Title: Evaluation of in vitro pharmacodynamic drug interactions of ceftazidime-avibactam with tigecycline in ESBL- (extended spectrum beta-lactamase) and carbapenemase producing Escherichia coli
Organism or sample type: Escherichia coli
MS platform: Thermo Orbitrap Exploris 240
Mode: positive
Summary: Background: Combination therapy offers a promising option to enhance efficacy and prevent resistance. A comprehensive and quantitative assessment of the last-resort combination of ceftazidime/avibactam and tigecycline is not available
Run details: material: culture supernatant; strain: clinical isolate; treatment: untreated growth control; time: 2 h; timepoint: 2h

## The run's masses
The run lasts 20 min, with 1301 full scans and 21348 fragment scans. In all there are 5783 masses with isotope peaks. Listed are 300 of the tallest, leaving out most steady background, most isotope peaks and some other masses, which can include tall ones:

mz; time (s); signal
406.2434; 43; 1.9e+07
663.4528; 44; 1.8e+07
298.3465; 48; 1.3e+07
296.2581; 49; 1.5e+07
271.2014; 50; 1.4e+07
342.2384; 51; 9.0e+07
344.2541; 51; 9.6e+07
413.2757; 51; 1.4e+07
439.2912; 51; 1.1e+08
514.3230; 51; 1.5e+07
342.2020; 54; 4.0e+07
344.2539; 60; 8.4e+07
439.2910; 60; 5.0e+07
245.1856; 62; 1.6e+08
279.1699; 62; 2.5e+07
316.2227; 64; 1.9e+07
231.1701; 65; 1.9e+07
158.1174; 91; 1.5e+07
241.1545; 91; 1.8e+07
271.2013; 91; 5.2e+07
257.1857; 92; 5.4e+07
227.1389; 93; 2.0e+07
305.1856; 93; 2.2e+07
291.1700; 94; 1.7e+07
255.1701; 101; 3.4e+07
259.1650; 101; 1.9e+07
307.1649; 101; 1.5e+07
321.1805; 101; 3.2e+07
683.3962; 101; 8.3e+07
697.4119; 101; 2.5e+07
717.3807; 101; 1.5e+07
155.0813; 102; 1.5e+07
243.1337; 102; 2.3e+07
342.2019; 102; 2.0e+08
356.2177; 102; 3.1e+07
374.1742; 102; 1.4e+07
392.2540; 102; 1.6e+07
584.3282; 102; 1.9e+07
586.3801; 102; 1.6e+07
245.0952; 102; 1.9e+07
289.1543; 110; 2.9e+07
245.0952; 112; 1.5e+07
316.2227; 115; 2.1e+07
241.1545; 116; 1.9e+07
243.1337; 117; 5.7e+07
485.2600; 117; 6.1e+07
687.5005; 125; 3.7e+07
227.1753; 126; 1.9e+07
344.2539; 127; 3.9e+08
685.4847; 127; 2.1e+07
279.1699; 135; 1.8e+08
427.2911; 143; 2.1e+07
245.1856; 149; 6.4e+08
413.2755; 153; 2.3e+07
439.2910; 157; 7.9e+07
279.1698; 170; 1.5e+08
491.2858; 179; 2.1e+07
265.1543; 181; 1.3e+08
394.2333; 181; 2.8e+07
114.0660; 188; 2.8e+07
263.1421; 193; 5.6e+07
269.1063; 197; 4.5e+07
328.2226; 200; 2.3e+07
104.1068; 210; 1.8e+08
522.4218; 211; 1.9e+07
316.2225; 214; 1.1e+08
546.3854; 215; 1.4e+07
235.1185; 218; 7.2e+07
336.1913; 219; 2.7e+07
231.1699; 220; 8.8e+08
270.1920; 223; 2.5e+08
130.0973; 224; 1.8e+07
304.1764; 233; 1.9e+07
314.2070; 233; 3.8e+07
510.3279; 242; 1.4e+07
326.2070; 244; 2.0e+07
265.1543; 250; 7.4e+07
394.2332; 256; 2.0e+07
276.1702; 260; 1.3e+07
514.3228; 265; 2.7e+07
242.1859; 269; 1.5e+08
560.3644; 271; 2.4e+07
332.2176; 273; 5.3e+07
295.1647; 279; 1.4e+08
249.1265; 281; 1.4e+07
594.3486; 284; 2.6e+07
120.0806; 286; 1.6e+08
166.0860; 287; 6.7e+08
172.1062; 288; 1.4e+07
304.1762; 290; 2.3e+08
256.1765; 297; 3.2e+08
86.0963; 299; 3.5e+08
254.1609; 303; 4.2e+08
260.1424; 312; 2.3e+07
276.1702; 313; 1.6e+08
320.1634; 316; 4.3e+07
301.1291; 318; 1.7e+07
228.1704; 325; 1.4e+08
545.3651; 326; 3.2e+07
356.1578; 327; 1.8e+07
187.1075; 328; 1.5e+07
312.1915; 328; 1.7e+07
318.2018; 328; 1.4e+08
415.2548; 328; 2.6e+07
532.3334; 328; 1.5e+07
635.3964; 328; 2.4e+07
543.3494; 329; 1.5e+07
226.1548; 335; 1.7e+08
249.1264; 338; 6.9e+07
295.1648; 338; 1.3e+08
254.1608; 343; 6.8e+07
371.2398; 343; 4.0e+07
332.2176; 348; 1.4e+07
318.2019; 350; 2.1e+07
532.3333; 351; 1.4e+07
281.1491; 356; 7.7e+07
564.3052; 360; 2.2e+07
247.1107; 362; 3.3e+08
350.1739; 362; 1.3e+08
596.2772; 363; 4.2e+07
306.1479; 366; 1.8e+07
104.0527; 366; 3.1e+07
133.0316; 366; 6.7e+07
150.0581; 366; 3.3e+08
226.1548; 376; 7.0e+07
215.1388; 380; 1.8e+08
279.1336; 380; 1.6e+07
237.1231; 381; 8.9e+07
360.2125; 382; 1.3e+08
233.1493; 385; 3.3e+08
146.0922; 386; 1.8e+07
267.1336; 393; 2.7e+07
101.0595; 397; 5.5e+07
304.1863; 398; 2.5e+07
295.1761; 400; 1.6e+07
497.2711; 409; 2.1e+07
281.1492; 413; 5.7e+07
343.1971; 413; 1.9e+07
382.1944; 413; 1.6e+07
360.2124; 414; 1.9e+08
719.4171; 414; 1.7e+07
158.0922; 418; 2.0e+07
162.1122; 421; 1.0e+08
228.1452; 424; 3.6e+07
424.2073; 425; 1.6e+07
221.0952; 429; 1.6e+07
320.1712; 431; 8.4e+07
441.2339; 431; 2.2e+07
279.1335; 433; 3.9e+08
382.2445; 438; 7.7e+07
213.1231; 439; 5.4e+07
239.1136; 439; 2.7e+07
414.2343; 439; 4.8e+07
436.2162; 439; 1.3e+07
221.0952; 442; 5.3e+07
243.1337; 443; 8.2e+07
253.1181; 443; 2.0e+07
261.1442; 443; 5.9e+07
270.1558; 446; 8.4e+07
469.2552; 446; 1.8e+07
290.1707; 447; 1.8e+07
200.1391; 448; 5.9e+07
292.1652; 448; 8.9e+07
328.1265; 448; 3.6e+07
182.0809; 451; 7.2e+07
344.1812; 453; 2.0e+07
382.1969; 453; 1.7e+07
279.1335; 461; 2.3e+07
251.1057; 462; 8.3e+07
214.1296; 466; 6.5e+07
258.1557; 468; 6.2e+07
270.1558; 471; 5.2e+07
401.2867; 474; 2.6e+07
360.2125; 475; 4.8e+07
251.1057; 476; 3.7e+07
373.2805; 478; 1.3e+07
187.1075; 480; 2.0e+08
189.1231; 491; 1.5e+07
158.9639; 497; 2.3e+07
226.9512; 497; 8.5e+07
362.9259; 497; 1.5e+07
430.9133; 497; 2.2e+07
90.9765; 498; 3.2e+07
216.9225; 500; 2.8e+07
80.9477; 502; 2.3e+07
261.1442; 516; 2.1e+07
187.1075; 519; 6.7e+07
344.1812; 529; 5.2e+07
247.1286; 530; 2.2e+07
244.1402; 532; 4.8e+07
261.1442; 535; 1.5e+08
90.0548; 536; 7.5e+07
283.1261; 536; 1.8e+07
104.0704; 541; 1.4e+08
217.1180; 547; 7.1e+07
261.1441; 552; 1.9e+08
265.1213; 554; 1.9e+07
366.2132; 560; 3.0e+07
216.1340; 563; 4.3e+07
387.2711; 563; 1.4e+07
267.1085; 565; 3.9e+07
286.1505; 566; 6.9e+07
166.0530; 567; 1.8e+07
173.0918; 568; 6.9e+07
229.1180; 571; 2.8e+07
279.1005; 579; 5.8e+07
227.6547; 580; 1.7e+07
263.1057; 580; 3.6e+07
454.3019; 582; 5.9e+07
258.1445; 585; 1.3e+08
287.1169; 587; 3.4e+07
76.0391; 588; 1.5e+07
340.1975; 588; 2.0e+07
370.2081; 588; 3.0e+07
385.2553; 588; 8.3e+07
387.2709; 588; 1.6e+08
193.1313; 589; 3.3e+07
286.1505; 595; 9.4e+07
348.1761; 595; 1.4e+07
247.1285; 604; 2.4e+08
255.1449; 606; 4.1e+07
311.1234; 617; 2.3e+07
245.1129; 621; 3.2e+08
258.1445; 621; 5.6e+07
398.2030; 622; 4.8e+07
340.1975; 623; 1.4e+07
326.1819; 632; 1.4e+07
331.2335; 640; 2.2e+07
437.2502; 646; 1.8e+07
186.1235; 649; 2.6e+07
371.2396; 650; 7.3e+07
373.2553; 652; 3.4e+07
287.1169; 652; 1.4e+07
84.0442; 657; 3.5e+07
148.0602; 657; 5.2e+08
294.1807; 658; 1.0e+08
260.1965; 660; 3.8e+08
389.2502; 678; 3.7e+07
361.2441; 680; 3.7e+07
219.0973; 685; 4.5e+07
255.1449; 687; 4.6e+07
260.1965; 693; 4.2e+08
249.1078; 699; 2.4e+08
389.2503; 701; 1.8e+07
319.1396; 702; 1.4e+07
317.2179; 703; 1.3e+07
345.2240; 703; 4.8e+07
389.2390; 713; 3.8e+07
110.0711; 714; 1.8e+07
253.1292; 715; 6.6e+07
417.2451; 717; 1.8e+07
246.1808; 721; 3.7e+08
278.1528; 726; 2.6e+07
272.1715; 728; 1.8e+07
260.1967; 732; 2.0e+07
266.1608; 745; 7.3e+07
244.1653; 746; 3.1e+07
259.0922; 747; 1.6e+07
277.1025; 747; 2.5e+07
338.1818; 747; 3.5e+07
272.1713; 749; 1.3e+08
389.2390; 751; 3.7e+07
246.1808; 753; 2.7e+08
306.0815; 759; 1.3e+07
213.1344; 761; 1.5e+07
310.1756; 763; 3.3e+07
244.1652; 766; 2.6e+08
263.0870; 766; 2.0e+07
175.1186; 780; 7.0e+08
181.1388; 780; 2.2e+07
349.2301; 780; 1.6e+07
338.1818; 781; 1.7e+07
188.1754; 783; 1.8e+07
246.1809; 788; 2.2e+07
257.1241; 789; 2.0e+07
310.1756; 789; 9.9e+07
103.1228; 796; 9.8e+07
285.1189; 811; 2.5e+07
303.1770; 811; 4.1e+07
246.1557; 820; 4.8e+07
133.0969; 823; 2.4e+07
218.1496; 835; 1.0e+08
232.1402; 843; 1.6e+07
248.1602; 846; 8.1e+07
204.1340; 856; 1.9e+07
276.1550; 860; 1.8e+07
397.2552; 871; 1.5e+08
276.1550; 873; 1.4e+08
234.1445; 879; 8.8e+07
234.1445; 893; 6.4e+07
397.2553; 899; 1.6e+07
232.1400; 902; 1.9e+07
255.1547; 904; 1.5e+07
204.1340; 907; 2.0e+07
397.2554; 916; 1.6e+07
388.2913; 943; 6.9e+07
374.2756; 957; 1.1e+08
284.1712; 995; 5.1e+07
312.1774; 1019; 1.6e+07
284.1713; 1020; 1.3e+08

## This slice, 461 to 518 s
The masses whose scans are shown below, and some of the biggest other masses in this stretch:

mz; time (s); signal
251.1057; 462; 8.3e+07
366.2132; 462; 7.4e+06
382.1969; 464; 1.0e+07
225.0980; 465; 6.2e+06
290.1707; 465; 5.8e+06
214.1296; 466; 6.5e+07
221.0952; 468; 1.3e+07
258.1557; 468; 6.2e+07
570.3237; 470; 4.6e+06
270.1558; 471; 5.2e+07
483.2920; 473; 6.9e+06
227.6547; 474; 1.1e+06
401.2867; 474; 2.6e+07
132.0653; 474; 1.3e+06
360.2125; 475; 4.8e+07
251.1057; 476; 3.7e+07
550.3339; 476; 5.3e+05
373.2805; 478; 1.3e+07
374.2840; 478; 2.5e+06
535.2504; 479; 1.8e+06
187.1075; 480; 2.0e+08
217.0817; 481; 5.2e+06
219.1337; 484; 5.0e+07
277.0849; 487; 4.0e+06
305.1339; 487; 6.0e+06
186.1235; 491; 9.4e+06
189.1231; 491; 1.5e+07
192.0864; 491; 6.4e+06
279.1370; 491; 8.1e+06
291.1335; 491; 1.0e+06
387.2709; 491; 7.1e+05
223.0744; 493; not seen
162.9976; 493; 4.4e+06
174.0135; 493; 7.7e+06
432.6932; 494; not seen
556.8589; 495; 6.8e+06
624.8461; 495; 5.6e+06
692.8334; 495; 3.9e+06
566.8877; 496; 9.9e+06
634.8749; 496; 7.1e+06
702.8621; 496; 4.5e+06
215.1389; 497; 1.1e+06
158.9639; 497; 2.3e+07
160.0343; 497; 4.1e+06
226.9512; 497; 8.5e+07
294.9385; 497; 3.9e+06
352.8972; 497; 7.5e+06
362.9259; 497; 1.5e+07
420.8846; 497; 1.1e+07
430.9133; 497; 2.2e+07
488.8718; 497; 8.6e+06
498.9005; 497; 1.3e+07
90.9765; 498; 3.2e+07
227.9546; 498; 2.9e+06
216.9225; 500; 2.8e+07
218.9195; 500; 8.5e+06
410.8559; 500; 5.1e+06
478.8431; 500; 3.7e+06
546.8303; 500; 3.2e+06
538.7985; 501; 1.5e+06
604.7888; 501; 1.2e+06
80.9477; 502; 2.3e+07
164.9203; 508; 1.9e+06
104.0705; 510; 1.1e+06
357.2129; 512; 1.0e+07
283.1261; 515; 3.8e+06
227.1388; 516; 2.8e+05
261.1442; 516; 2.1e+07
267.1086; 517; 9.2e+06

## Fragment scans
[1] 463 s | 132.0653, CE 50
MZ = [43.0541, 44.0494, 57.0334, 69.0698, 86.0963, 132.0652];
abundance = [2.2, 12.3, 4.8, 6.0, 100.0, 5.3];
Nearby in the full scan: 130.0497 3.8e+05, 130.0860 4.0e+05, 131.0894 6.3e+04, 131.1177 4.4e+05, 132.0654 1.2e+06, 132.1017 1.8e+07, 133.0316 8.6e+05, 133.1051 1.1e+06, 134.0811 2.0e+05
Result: Composition C5H10NO3+; not identified further. Some main peaks are unassigned, so the spectrum may be mixed. The spectrum may be mixed.

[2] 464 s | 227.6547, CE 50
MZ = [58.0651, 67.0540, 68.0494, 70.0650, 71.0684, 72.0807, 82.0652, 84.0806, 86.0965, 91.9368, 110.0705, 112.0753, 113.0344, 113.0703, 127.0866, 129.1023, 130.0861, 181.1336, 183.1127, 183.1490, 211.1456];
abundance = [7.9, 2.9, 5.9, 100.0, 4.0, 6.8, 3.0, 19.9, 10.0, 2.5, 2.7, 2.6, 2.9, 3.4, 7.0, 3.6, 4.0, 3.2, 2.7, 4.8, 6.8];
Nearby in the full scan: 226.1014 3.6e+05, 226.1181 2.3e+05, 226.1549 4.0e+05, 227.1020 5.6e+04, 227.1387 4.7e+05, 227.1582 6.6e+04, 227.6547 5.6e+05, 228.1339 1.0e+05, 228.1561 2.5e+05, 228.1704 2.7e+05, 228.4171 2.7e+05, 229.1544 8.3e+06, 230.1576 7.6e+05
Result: Not annotated.

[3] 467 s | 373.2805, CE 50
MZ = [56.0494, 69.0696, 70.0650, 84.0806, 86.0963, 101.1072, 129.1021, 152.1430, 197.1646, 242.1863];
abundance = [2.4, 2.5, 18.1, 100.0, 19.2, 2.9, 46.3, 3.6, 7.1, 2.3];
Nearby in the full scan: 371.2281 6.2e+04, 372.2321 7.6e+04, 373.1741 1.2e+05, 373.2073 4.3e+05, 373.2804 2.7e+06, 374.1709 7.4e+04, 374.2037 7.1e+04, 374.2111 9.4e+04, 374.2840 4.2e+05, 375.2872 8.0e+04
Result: [M+H]+ of C18H36N4O4; a weak lead is Leu-Lys-Leu, CC(C)CC(N)C(=O)NC(CCCCN)C(=O)NC(CC(C)C)C(=O)O or something close to it. (p = 0.53). Likely class: Polypeptides.
Assigned peaks: 197.1646: C11H21N2O+; 129.1021: C6H13N2O+; 86.0963: C5H12N+; 84.0806: C5H10N+; 70.0650: C4H8N+

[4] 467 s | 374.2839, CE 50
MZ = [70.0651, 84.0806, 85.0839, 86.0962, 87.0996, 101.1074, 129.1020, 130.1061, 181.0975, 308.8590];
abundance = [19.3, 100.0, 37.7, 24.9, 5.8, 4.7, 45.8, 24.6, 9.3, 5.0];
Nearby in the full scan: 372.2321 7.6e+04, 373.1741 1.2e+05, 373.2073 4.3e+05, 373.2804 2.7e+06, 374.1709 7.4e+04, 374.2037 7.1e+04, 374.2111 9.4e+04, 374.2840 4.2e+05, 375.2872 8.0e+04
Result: [M+H]+ of C18H36N4O4; a weak lead is Leu-Lys-Leu, CC(C)CC(N)C(=O)NC(CCCCN)C(=O)NC(CC(C)C)C(=O)O or something close to it. (p = 0.52) Likely class: Polypeptides. The selected precursor is its M+1 isotope peak.

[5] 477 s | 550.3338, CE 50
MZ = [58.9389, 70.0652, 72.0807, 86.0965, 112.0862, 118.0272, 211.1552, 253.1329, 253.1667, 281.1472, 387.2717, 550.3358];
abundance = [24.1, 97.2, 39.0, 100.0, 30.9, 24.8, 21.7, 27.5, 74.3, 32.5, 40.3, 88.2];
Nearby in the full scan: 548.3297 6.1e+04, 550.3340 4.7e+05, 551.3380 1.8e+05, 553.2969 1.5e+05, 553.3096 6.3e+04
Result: C26H44N7O6+; most likely C26H43N7O6 as [M+H]+. No structure assigned. (p = 0.86).
Assigned peaks: 550.3358: C26H44N7O6+ precursor; 387.2717: C17H35N6O4+; 281.1472: C12H19N5O3+•; 253.1667: C14H23NO3+•; 253.1329: C16H17N2O+; 211.1552: C10H19N4O+; 112.0862: C5H10N3+; 86.0965: C5H12N+; 72.0807: C4H10N+; 70.0652: C4H8N+
Chance of each structure for C26H43N7O6 [M+H]+: 8% CC(C)CC(N)C(=O)NC(CCCNC(=N)N)C(=O)NC(C(=O)NC(Cc1ccc(O)cc1)C(=O)O)C(C)C (in silico); 6% CCC(C)C(N)C(=O)NC(CCCNC(=N)N)C(=O)NC(C(=O)NC(Cc1ccc(O)cc1)C(=O)O)C(C)C (in silico); 86% other

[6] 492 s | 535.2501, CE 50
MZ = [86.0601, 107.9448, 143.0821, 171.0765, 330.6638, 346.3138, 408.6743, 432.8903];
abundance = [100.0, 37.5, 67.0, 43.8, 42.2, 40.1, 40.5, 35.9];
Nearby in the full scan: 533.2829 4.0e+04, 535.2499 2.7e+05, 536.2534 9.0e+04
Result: C24H35N6O8+; most likely C24H34N6O8 as [M+H]+. No structure assigned. (p = 0.92). Likely class: Carboxylic acids and derivatives. A better scan would help confirm this.
Assigned peaks: 171.0765: C7H11N2O3+; 143.0821: C6H11N2O2+; 86.0601: C4H8NO+
Chance of each structure for C24H34N6O8 [M+H]+: 12% CC(NC(=O)C(C)NC(=O)CNC(=O)C1CC(O)CN1C(=O)C(Cc1ccccc1)NC(=O)CN)C(=O)O (in silico); 88% other

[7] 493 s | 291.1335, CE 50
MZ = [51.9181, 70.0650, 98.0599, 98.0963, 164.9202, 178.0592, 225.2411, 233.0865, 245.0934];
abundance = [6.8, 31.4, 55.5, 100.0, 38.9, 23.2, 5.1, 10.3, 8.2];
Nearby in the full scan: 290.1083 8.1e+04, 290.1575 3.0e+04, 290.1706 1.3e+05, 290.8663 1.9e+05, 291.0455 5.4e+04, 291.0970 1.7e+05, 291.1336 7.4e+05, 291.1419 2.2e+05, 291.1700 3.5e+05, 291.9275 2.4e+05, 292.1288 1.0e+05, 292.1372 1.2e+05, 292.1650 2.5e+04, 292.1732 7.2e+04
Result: Best ion formula, uncertain: C15H19N2O4+. (p = 0.80) The spectrum may be mixed.
Assigned peaks: 98.0963: C6H12N+; 98.0599: C5H8NO+; 70.0650: C4H8N+

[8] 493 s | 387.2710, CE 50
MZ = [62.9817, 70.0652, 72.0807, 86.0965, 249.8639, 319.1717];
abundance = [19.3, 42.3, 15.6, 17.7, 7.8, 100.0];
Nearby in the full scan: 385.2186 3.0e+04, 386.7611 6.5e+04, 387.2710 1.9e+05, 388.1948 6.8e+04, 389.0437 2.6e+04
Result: Best ion formula, uncertain: C17H35N6O4+. The call may need more than this one scan. Some main peaks are unassigned, so the spectrum may be mixed.

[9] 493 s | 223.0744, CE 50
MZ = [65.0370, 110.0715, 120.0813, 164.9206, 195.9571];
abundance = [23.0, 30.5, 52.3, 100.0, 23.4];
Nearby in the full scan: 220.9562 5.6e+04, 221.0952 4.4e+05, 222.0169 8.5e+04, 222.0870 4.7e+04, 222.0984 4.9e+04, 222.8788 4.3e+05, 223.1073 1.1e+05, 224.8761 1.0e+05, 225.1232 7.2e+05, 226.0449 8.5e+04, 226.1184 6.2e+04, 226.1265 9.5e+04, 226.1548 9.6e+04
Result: Composition C7H15N2O4S+; not identified further. A better scan would help confirm this. Some main peaks are unassigned, so the spectrum may be mixed.

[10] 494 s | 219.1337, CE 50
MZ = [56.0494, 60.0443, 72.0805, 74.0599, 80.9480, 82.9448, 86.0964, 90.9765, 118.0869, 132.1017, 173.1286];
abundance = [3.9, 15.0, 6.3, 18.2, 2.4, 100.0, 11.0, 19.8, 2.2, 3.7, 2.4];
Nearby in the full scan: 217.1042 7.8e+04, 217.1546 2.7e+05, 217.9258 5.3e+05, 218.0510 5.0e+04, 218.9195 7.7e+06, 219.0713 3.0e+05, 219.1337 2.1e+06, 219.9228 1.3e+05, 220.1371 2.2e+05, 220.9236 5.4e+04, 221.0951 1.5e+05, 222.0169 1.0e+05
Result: C9H19N2O4+; most likely C9H18N2O4 as [M+H]+. No structure assigned. Some main peaks are unassigned, so the spectrum may be mixed. The spectrum may be mixed.

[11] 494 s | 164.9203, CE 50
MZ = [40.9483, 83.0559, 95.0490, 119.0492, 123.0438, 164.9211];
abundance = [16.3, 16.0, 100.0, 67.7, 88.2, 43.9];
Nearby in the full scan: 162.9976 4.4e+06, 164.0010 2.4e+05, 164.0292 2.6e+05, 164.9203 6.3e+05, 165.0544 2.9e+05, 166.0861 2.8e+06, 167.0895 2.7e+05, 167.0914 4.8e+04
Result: Not annotated.

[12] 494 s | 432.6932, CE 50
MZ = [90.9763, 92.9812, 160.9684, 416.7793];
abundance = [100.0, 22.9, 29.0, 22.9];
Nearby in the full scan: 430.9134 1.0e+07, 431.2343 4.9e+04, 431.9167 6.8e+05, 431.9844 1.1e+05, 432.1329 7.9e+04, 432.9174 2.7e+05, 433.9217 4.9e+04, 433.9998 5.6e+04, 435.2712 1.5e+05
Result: Likely inorganic or metal-containing ion. (p = 0.65)

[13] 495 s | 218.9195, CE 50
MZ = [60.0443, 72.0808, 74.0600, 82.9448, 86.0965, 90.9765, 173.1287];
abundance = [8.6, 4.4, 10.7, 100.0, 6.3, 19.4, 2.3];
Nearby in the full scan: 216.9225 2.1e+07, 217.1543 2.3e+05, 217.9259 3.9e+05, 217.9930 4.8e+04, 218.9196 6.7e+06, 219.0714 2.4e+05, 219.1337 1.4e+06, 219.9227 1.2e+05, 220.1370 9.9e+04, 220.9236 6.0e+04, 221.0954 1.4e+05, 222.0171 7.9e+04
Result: No confident match or formula.

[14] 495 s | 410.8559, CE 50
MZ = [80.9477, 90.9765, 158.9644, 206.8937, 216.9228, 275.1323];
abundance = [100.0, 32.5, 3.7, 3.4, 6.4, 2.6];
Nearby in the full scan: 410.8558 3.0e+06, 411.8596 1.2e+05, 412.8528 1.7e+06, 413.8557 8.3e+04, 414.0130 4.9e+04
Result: Likely inorganic or metal-containing ion. (p = 0.80)

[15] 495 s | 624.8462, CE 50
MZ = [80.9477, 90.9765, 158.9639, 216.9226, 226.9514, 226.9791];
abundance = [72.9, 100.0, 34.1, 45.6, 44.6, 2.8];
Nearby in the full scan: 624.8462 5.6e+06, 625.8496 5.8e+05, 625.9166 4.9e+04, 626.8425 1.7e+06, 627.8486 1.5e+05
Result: Likely inorganic or metal-containing ion. (p = 0.80)

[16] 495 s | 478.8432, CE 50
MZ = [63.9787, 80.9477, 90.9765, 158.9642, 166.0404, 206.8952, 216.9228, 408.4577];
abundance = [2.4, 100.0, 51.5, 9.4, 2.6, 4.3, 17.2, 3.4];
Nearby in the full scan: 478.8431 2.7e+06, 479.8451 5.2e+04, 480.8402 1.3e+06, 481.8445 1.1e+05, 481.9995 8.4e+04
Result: Likely inorganic or metal-containing ion. (p = 0.80)

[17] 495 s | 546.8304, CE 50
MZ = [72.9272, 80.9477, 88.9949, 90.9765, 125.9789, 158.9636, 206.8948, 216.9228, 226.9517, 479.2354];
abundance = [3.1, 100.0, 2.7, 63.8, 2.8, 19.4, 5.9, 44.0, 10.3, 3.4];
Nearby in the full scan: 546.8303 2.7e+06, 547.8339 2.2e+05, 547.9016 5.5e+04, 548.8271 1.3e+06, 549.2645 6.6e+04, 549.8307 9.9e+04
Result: Likely inorganic or metal-containing ion. (p = 0.80)

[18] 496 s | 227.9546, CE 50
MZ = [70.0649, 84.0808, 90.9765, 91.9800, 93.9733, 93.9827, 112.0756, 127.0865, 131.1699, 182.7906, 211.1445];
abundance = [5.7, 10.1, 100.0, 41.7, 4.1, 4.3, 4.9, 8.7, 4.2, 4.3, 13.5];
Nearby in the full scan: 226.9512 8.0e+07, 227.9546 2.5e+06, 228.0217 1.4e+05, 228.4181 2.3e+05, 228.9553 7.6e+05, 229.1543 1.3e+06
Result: Unassigned.

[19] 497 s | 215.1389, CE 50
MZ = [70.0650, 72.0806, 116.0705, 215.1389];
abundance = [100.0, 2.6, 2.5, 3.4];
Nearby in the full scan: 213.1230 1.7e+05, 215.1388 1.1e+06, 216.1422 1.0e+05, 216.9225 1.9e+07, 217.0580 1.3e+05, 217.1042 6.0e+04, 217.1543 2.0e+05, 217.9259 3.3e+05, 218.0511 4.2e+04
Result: [M+H]+ of C10H18N2O3; probably H-Pro-Val-OH, CC(C)C(NC(=O)C1CCCN1)C(=O)O or a near isomer. (p = 0.78). Likely class: Carboxylic acids and derivatives.
Assigned peaks: 215.1389: C10H19N2O3+ precursor; 70.0650: C4H8N+

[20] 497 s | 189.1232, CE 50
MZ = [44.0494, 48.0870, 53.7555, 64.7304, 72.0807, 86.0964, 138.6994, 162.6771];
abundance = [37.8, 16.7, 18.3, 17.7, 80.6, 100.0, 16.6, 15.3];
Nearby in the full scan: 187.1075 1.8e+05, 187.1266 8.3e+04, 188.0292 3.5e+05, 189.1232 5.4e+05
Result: Composition C8H17N2O3+; not identified further. (p = 1.00).
Assigned peaks: 86.0964: C5H12N+; 72.0807: C4H10N+; 44.0494: C2H6N+

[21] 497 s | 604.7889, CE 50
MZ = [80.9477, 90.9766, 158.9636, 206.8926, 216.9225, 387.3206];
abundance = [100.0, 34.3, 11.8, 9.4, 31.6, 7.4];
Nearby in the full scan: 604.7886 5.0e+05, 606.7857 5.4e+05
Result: Likely inorganic or metal-containing ion. (p = 0.80)

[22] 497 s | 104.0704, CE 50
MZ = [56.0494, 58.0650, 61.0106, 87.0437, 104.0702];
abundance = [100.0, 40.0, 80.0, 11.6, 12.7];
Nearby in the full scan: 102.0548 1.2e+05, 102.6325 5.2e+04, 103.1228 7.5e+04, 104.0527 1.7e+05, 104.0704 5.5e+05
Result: C4H10NO2+; most likely C4H9NO2 as [M+H]+. No structure assigned. (p = 0.86).
Assigned peaks: 104.0702: C4H10NO2+ precursor; 87.0437: C4H7O2+; 58.0650: C3H8N+; 56.0494: C3H6N+
Chance of each structure for C4H9NO2 [M+H]+: 11% (3-aminooxetan-3-yl)methanol, NC1(CO)COC1; 89% other

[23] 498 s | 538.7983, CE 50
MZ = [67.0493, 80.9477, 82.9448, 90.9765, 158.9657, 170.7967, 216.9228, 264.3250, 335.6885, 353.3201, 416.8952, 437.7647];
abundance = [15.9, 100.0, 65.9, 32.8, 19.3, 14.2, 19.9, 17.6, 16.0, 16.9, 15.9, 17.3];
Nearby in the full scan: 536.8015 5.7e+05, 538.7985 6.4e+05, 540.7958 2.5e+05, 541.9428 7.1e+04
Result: Likely inorganic or metal-containing ion. (p = 0.80)

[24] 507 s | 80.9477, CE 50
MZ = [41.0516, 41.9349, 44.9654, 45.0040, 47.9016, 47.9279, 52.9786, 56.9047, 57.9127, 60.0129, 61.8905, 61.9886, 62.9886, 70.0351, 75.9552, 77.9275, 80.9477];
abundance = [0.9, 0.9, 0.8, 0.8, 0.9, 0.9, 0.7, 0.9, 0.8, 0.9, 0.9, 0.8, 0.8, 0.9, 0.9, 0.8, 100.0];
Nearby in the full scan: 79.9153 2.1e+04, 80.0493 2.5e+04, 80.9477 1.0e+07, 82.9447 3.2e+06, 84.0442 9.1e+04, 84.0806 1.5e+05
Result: Likely inorganic or metal-containing ion. (p = 0.65)

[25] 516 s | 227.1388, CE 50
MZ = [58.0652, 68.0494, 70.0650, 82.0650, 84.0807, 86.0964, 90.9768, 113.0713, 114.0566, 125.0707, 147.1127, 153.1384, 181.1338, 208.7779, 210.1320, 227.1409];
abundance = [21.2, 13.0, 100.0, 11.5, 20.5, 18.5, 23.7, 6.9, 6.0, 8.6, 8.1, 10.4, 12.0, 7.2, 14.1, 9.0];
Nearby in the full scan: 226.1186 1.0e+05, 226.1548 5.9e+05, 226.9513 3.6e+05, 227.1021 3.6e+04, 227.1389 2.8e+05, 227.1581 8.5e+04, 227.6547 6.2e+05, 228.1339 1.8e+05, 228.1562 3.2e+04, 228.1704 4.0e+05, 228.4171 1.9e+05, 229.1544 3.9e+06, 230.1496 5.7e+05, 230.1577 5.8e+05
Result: C11H19N2O3+; most likely C11H18N2O3 as [M+H]+. No structure assigned. (p = 0.85) Likely class: Carboxylic acids and derivatives. The spectrum may be mixed.
Assigned peaks: 227.1409: C11H19N2O3+ precursor; 181.1338: C10H17N2O+; 153.1384: C9H17N2+; 147.1127: C6H15N2O2+; 125.0707: C6H9N2O+; 113.0713: C5H9N2O+; 86.0964: C5H12N+; 84.0807: C5H10N+; 82.0650: C5H8N+; 70.0650: C4H8N+; 68.0494: C4H6N+; 58.0652: C3H8N+

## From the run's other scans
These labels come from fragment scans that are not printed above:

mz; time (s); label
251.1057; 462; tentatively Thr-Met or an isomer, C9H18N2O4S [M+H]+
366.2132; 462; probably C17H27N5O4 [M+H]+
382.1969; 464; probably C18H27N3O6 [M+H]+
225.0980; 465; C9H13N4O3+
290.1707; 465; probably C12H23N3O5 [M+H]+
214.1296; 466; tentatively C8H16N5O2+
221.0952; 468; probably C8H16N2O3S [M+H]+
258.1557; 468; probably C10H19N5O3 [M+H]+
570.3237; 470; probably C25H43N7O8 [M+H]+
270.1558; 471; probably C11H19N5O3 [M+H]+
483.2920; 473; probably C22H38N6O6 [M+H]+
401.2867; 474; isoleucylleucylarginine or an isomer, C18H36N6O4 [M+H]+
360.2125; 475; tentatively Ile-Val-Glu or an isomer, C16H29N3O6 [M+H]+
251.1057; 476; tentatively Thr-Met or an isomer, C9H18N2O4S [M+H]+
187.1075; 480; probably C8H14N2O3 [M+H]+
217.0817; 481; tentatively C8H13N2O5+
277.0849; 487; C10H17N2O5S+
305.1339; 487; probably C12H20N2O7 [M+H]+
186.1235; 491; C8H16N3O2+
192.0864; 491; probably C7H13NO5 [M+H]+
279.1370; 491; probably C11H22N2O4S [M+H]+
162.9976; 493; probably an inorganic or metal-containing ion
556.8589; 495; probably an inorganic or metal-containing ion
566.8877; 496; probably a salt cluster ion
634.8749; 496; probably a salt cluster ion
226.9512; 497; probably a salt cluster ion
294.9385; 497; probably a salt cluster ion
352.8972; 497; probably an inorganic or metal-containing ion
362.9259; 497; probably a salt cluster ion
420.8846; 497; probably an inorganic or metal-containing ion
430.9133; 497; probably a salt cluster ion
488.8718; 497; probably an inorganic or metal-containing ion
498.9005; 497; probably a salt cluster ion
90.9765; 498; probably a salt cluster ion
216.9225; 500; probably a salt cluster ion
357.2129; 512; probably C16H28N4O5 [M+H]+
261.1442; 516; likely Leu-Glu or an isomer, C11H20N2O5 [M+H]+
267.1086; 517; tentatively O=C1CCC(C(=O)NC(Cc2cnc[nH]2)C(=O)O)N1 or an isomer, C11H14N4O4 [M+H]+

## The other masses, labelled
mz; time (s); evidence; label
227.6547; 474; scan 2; unlabelled
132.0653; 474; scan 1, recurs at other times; probably C5H10NO3+ (the spectrum may be mixed) (perhaps background, or a peak's tail)
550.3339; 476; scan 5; probably C26H43N7O6 [M+H]+
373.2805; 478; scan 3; tentatively Leu-Lys-Leu or an isomer, C18H36N4O4 [M+H]+
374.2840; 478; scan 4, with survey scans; probably an isotope peak of 373.2805
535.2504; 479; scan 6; probably C24H34N6O8 [M+H]+
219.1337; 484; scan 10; probably C9H18N2O4 [M+H]+ (the spectrum may be mixed)
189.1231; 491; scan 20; C8H17N2O3+
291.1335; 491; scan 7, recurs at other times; tentatively C15H19N2O4+ (the spectrum may be mixed) (perhaps background, or a peak's tail)
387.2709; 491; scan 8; tentatively C17H35N6O4+ (the spectrum may be mixed)
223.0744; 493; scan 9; probably C7H15N2O4S+ (the spectrum may be mixed) (not in the survey scan, so doubtful)
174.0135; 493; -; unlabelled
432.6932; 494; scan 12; probably an inorganic or metal-containing ion (not in the survey scan, so doubtful)
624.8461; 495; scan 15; probably an inorganic or metal-containing ion
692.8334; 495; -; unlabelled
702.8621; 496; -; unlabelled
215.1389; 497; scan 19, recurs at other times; likely H-Pro-Val-OH or an isomer, C10H18N2O3 [M+H]+ (perhaps background, or a peak's tail)
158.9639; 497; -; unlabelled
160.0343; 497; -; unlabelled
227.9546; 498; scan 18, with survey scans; probably an isotope peak of 226.9512
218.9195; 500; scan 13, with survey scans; probably an isotope peak of 216.9225
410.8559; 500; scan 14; probably an inorganic or metal-containing ion
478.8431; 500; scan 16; probably an inorganic or metal-containing ion
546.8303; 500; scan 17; probably an inorganic or metal-containing ion
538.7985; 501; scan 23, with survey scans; probably an isotope peak of 536.8016
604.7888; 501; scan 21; probably an inorganic or metal-containing ion
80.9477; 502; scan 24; probably an inorganic or metal-containing ion
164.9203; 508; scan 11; unlabelled
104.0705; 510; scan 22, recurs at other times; probably C4H9NO2 [M+H]+ (perhaps background, or a peak's tail)
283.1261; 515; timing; probably [M+Na]+ of the molecule that gives 261.1442 (likely Leu-Glu or an isomer)
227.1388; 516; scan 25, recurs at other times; probably C11H18N2O3 [M+H]+ (the spectrum may be mixed) (perhaps background, or a peak's tail)

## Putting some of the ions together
- At 516 s, 2 masses probably come from one molecule, likely Leu-Glu or an isomer (C11H20N2O5): 261.1442 [M+H]+ and 283.1261 [M+Na]+.